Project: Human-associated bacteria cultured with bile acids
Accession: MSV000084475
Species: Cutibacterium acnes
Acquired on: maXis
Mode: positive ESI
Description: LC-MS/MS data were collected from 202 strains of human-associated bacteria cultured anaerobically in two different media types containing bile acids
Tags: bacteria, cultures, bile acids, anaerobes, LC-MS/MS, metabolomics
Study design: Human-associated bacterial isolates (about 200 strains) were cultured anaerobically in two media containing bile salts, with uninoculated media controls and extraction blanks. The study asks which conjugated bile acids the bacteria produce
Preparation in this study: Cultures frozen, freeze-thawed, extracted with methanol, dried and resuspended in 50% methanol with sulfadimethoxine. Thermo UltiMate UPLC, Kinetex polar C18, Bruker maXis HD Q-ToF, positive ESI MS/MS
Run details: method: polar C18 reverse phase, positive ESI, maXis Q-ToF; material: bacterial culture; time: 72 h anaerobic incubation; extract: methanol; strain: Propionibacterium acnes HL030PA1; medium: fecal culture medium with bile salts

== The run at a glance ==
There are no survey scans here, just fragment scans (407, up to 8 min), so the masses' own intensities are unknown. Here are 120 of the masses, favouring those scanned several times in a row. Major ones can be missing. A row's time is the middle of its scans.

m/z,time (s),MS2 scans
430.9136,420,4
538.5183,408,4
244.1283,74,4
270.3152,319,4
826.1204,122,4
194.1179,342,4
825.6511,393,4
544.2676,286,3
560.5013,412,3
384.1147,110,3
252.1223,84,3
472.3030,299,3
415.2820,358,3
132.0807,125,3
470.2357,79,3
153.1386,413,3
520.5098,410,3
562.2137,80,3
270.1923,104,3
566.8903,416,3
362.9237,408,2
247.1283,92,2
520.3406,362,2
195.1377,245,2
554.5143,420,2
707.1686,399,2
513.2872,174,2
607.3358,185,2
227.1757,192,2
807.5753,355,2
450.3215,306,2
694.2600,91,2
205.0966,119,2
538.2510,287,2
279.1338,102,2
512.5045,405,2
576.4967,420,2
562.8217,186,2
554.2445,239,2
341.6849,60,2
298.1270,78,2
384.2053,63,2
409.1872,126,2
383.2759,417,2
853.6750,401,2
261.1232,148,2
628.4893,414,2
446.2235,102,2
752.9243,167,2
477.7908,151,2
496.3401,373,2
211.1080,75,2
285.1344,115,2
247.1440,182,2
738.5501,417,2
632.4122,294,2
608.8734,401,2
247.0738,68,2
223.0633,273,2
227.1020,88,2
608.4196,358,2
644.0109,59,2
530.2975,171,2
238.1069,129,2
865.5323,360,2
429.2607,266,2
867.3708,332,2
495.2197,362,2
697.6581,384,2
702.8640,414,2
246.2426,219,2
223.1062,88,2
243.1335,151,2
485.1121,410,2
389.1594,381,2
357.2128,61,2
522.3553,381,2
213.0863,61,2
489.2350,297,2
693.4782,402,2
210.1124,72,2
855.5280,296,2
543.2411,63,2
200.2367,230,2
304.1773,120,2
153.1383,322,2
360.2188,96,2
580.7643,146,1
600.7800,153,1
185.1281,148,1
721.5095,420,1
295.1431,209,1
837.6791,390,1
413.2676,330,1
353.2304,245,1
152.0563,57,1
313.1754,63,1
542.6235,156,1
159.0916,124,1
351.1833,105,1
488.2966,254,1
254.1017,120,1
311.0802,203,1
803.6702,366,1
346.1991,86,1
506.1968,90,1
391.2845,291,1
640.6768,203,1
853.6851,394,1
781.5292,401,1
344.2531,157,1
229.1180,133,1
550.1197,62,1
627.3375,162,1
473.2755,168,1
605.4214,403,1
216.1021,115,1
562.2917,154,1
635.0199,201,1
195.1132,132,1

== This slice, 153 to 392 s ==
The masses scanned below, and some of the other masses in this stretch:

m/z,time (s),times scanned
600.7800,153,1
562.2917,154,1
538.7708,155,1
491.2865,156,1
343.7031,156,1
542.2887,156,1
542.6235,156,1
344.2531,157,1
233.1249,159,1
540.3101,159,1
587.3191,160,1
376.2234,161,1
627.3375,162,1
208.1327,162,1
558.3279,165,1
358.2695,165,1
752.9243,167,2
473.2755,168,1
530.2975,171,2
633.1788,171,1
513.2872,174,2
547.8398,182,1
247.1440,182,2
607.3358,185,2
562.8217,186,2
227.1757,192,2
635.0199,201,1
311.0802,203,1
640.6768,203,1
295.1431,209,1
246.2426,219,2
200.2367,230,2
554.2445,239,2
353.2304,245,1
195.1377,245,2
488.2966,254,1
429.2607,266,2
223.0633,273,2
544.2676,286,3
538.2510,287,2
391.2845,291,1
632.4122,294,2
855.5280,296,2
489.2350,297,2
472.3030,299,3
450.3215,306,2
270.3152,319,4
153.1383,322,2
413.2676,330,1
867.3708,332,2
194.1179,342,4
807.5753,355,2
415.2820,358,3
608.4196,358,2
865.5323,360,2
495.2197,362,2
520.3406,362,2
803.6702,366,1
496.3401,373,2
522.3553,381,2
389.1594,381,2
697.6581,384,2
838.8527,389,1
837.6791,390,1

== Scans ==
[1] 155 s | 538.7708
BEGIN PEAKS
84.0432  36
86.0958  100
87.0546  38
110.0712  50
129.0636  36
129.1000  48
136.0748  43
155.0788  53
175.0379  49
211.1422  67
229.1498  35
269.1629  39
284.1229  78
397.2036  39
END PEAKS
Fragments with one fitting formula: 87.0546 C3H7N2O+, 86.0958 C5H12N+. Commonly read as 86.0958 (leucine or isoleucine immonium), though other structures fit.

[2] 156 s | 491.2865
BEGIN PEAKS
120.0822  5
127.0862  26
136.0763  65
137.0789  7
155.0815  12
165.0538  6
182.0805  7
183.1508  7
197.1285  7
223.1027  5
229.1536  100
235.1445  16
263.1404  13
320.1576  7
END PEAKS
Assigned product ions: 229.1536 C11H21N2O3+, 136.0763 C8H10NO+. C25H39N4O6+; most likely C25H38N4O6 as [M+H]+. No structure assigned.
Structure candidates for C25H38N4O6 [M+H]+, most likely first:
- 23% tyrosyl-l-valyl-l-prolyl-l-leucine, CC(C)CC(NC(=O)C1CCCN1C(=O)C(NC(=O)C(N)Cc1ccc(O)cc1)C(C)C)C(=O)O
- 3% CCC(C)C(NC(=O)C1CCCN1C(=O)C(Cc1ccc(O)cc1)NC(=O)C(N)C(C)C)C(=O)O (in silico)
- 3% CCC(C)C(NC(=O)C1CCCN1C(=O)C(NC(=O)C(N)Cc1ccc(O)cc1)C(C)C)C(=O)O (in silico)
- 71% something else

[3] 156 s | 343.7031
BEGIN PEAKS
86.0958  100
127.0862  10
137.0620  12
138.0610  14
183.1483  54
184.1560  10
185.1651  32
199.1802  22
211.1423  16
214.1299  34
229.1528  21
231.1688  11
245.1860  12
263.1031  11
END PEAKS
Fragments with one fitting formula: 86.0958 C5H12N+. Commonly read as 86.0958 (leucine or isoleucine immonium), though other structures fit.

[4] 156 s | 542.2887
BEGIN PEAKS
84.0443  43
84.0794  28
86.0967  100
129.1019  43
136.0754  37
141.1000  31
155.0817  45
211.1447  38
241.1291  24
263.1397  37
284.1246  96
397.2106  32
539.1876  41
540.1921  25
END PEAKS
Fragments with one fitting formula: 86.0967 C5H12N+, 84.0443 C4H6NO+. Commonly read as 86.0967 (leucine or isoleucine immonium), 84.0443 (glutamate or glutamine fragment), though other structures fit.

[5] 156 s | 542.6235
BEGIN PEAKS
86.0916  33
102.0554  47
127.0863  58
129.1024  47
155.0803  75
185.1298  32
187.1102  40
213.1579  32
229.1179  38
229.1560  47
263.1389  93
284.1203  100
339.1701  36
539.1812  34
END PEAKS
Fragments with one fitting formula: 129.1024 C6H13N2O+, 102.0554 C4H8NO2+.

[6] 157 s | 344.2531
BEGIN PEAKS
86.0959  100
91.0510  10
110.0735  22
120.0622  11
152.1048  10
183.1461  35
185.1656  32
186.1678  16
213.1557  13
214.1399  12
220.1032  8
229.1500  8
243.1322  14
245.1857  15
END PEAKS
Tentative composition C17H34N3O4+. This scan alone may not settle the call.

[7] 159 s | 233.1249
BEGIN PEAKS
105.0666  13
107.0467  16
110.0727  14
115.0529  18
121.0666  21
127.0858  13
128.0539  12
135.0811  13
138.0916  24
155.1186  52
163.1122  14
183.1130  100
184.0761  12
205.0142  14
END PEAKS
Fragments with one fitting formula: 163.1122 C11H15O+, 155.1186 C8H15N2O+, 138.0916 C8H12NO+, 135.0811 C9H11O+.

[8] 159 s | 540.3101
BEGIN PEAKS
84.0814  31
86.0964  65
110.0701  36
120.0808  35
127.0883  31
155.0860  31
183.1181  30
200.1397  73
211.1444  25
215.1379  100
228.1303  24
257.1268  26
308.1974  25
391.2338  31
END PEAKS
Fragments with one fitting formula: 155.0860 C12H11+, 120.0808 C8H10N+, 86.0964 C5H12N+, 84.0814 C5H10N+. Commonly read as 120.0808 (phenylalanine immonium), 86.0964 (leucine or isoleucine immonium), 84.0814 (lysine or pipecolate immonium), though other structures fit.

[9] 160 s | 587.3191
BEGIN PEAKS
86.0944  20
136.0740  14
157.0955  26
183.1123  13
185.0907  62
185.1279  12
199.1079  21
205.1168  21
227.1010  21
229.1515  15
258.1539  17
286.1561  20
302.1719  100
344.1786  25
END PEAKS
C29H43N6O7+; most likely C29H42N6O7 as [M+H]+. No structure assigned. Likely class: Polypeptides. This scan alone may not settle the call.

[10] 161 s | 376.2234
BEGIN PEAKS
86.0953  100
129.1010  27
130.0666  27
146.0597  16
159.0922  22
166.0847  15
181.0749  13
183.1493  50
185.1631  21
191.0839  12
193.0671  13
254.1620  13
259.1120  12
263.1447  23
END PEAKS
C20H30N3O4+; most likely C20H29N3O4 as [M+H]+. No structure assigned.

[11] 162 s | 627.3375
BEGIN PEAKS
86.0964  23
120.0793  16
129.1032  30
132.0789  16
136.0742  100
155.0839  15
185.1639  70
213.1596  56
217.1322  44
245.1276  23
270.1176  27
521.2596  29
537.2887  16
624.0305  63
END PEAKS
Fragments with one fitting formula: 86.0964 C5H12N+. Commonly read as 86.0964 (leucine or isoleucine immonium), though other structures fit.

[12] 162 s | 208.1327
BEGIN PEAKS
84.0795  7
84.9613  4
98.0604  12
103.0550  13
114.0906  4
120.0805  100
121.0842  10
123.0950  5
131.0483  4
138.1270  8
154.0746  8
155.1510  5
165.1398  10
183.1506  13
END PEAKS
Ion formula C12H18NO2+; adduct and structure open. Likely class: Carboxylic acids and derivatives. This scan alone may not settle the call.

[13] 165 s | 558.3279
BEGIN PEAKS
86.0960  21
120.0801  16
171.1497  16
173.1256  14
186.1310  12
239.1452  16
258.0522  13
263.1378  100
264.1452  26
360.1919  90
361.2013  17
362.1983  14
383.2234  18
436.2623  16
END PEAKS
Fragment formulas: 361.2013 C21H29O5+, 360.1919 C19H26N3O4+, 263.1378 C14H19N2O3+, 171.1497 C9H19N2O+, 120.0801 C8H10N+, 86.0960 C5H12N+. Tentative composition C29H44N5O6+.

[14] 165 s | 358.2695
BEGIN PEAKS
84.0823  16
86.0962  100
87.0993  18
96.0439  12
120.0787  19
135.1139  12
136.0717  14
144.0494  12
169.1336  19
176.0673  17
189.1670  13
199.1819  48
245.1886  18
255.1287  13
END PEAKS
Tentative composition C18H36N3O4+. This scan alone may not settle the call.

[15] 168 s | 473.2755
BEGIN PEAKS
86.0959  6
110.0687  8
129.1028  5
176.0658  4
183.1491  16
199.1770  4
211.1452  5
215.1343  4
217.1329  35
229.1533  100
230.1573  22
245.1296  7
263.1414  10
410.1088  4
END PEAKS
Assigned ions: 229.1533 C11H21N2O3+, 217.1329 C13H17N2O+, 183.1491 C10H19N2O+. Tentative composition C25H37N4O5+.

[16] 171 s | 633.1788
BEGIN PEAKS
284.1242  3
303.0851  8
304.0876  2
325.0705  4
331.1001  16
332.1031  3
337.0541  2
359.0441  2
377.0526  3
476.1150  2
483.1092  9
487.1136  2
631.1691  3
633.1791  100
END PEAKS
Not annotated.

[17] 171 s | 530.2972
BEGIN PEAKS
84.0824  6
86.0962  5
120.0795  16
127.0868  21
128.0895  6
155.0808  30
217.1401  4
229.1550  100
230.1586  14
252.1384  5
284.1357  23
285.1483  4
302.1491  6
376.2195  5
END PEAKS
Assigned ions: 302.1491 C16H20N3O3+, 284.1357 C11H18N5O4+, 229.1550 C11H21N2O3+, 155.0808 C7H11N2O2+, 127.0868 C6H11N2O+, 86.0962 C5H12N+. Tentative composition C27H40N5O6+.
Structure candidates for C27H39N5O6 [M+H]+, most likely first:
- 6% CCC(C)C(NC(=O)C1CCCN1C(=O)C(Cc1ccccc1)NC(=O)C1CCCN1C(=O)CN)C(=O)O
- 5% CC=C(NC(=O)C(C)N)C(=O)NC(Cc1ccccc1)C(=O)N1CCCC1C(=O)NC(CC(C)C)C(=O)O (in silico)
- 89% something else

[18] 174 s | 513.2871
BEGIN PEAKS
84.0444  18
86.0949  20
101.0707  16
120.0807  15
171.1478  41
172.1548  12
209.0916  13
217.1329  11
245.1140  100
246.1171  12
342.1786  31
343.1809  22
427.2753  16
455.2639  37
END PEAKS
Fragments with one fitting formula: 172.1548 C7H18N5+, 120.0807 C8H10N+, 101.0707 C4H9N2O+, 84.0444 C4H6NO+. Commonly read as 120.0807 (phenylalanine immonium), 84.0444 (glutamate or glutamine fragment), though other structures fit.

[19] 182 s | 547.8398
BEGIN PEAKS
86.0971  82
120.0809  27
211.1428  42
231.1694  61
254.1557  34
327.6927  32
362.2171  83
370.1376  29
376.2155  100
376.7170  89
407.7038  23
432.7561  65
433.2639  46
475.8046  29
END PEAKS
Fragments with one fitting formula: 120.0809 C8H10N+, 86.0971 C5H12N+. Commonly read as 120.0809 (phenylalanine immonium), 86.0971 (leucine or isoleucine immonium), though other structures fit.

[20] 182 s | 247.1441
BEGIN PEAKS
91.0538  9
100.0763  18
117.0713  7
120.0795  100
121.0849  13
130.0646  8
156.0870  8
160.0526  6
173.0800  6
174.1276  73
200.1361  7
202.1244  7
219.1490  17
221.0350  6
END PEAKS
Losses from the precursor: CO to 219.1490. Ion formula C14H19N2O2+; adduct and structure open.

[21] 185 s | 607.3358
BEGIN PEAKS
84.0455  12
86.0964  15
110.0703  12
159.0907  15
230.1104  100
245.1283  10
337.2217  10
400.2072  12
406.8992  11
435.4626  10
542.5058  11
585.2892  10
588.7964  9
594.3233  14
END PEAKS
Fragments with one fitting formula: 159.0907 C10H11N2+, 110.0703 C5H8N3+, 86.0964 C5H12N+. Commonly read as 159.0907 (tryptophan immonium), though other structures fit.

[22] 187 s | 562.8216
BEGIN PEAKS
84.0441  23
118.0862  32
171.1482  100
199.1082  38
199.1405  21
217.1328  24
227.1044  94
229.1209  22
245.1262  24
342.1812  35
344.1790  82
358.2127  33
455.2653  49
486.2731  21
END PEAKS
Fragments with one fitting formula: 118.0862 C5H12NO2+, 84.0441 C4H6NO+. Commonly read as 84.0441 (glutamate or glutamine fragment), though other structures fit.

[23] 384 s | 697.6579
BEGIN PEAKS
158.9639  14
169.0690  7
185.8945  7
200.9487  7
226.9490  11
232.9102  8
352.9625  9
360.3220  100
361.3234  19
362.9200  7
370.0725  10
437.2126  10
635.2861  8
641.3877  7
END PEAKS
Ion formula C44H86N2NaO2+; adduct and structure open. This scan alone may not settle the call.

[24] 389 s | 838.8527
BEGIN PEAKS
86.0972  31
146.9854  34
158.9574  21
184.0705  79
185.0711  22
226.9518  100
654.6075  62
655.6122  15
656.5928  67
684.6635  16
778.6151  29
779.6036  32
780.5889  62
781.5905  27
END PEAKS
Fragments with one fitting formula: 86.0972 C5H12N+.

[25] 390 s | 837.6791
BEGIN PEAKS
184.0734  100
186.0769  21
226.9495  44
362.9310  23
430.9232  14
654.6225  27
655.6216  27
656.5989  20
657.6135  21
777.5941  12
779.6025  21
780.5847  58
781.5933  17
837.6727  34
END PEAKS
Losses from the precursor: C6H12O6 to 657.6135. Tentative composition C49H94N2O6P+. This scan alone may not settle the call.

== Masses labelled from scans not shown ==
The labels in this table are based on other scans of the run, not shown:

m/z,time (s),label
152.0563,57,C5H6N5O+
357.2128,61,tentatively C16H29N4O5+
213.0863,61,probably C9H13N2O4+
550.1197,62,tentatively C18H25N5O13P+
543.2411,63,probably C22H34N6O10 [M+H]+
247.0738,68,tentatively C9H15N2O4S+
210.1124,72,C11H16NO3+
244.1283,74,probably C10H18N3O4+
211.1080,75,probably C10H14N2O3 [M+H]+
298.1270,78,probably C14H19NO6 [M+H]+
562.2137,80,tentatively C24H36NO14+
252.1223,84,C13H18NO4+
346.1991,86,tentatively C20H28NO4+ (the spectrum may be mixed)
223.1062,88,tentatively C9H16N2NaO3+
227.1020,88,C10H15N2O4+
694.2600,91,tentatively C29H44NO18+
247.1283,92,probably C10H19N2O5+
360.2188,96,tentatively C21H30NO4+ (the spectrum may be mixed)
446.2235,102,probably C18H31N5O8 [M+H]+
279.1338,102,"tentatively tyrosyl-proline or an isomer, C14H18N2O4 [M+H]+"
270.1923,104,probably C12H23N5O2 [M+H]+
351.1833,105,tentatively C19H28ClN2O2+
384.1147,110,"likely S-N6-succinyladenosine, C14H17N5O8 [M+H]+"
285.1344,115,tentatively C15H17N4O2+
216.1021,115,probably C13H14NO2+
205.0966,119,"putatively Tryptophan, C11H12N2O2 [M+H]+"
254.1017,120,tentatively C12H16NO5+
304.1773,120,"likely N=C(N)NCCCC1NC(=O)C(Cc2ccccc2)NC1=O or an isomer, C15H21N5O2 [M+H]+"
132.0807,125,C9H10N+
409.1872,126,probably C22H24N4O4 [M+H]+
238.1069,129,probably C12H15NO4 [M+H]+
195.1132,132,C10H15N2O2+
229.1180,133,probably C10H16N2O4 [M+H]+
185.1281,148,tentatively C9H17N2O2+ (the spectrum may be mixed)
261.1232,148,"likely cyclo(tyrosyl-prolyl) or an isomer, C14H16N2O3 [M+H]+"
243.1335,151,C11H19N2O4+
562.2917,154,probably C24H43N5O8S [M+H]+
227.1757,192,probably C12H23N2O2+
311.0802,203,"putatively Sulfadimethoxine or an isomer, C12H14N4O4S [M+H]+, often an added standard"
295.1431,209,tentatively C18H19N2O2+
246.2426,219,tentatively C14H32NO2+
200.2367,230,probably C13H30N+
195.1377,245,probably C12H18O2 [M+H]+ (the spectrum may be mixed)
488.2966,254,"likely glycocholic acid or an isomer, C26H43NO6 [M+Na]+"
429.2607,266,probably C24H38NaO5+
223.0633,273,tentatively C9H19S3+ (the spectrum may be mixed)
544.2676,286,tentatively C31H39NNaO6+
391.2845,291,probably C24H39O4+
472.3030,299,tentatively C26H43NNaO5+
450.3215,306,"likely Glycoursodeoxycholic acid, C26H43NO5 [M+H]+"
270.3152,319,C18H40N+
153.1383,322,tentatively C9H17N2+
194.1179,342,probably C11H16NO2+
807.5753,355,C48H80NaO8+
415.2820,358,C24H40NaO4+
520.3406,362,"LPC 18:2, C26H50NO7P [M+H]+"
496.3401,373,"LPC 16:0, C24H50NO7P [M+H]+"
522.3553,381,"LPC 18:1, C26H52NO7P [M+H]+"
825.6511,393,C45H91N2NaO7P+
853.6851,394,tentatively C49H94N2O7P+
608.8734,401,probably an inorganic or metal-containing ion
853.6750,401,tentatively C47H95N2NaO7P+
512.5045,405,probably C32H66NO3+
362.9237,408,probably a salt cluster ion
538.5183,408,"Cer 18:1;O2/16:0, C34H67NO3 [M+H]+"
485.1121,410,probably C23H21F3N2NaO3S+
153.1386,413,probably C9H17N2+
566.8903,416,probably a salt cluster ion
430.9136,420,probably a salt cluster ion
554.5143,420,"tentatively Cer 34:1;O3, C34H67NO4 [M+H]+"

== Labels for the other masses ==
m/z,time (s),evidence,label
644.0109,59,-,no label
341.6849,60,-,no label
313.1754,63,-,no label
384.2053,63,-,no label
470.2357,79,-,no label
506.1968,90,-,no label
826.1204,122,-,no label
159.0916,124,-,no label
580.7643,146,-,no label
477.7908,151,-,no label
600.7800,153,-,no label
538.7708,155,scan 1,no label
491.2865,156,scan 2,probably C25H38N4O6 [M+H]+
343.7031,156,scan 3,no label
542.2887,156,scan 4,no label
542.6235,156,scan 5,no label
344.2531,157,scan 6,tentatively C17H34N3O4+
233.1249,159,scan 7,no label
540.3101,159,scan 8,no label
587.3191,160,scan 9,probably C29H42N6O7 [M+H]+
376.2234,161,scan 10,probably C20H29N3O4 [M+H]+
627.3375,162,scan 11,no label
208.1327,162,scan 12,probably C12H18NO2+
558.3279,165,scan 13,tentatively C29H44N5O6+
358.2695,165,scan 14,tentatively C18H36N3O4+
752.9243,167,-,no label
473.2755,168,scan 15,tentatively C25H37N4O5+
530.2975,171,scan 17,tentatively C27H40N5O6+
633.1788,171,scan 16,no label
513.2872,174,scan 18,no label
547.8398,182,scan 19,no label
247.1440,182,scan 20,probably C14H19N2O2+
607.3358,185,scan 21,no label
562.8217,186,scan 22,no label
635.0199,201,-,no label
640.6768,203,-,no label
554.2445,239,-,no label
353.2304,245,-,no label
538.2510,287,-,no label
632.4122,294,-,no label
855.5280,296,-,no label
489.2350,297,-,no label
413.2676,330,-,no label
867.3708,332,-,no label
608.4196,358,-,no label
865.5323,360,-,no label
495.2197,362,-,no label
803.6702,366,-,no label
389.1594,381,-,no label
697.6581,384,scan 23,probably C44H86N2NaO2+
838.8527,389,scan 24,no label
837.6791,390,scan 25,tentatively C49H94N2O6P+
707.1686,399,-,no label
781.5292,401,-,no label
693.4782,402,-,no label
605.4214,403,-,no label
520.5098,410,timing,probably [M+H-H2O]+ of the molecule that gives 538.5183 (Cer 18:1;O2/16:0)
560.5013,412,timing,probably [M+Na]+ of the molecule that gives 538.5183 (Cer 18:1;O2/16:0)
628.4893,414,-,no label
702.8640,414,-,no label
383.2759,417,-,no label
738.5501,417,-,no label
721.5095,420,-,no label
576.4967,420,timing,probably [M+Na]+ of the molecule that gives 554.5143 (tentatively Cer 34:1;O3)

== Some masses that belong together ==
- At 408 s, 3 masses probably come from one molecule, Cer 18:1;O2/16:0 (C34H67NO3): 538.5183 [M+H]+, 560.5013 [M+Na]+ and 520.5098 [M+H-H2O]+.
- At 420 s, 2 masses probably come from one molecule, tentatively Cer 34:1;O3 (C34H67NO4): 554.5143 [M+H]+ and 576.4967 [M+Na]+.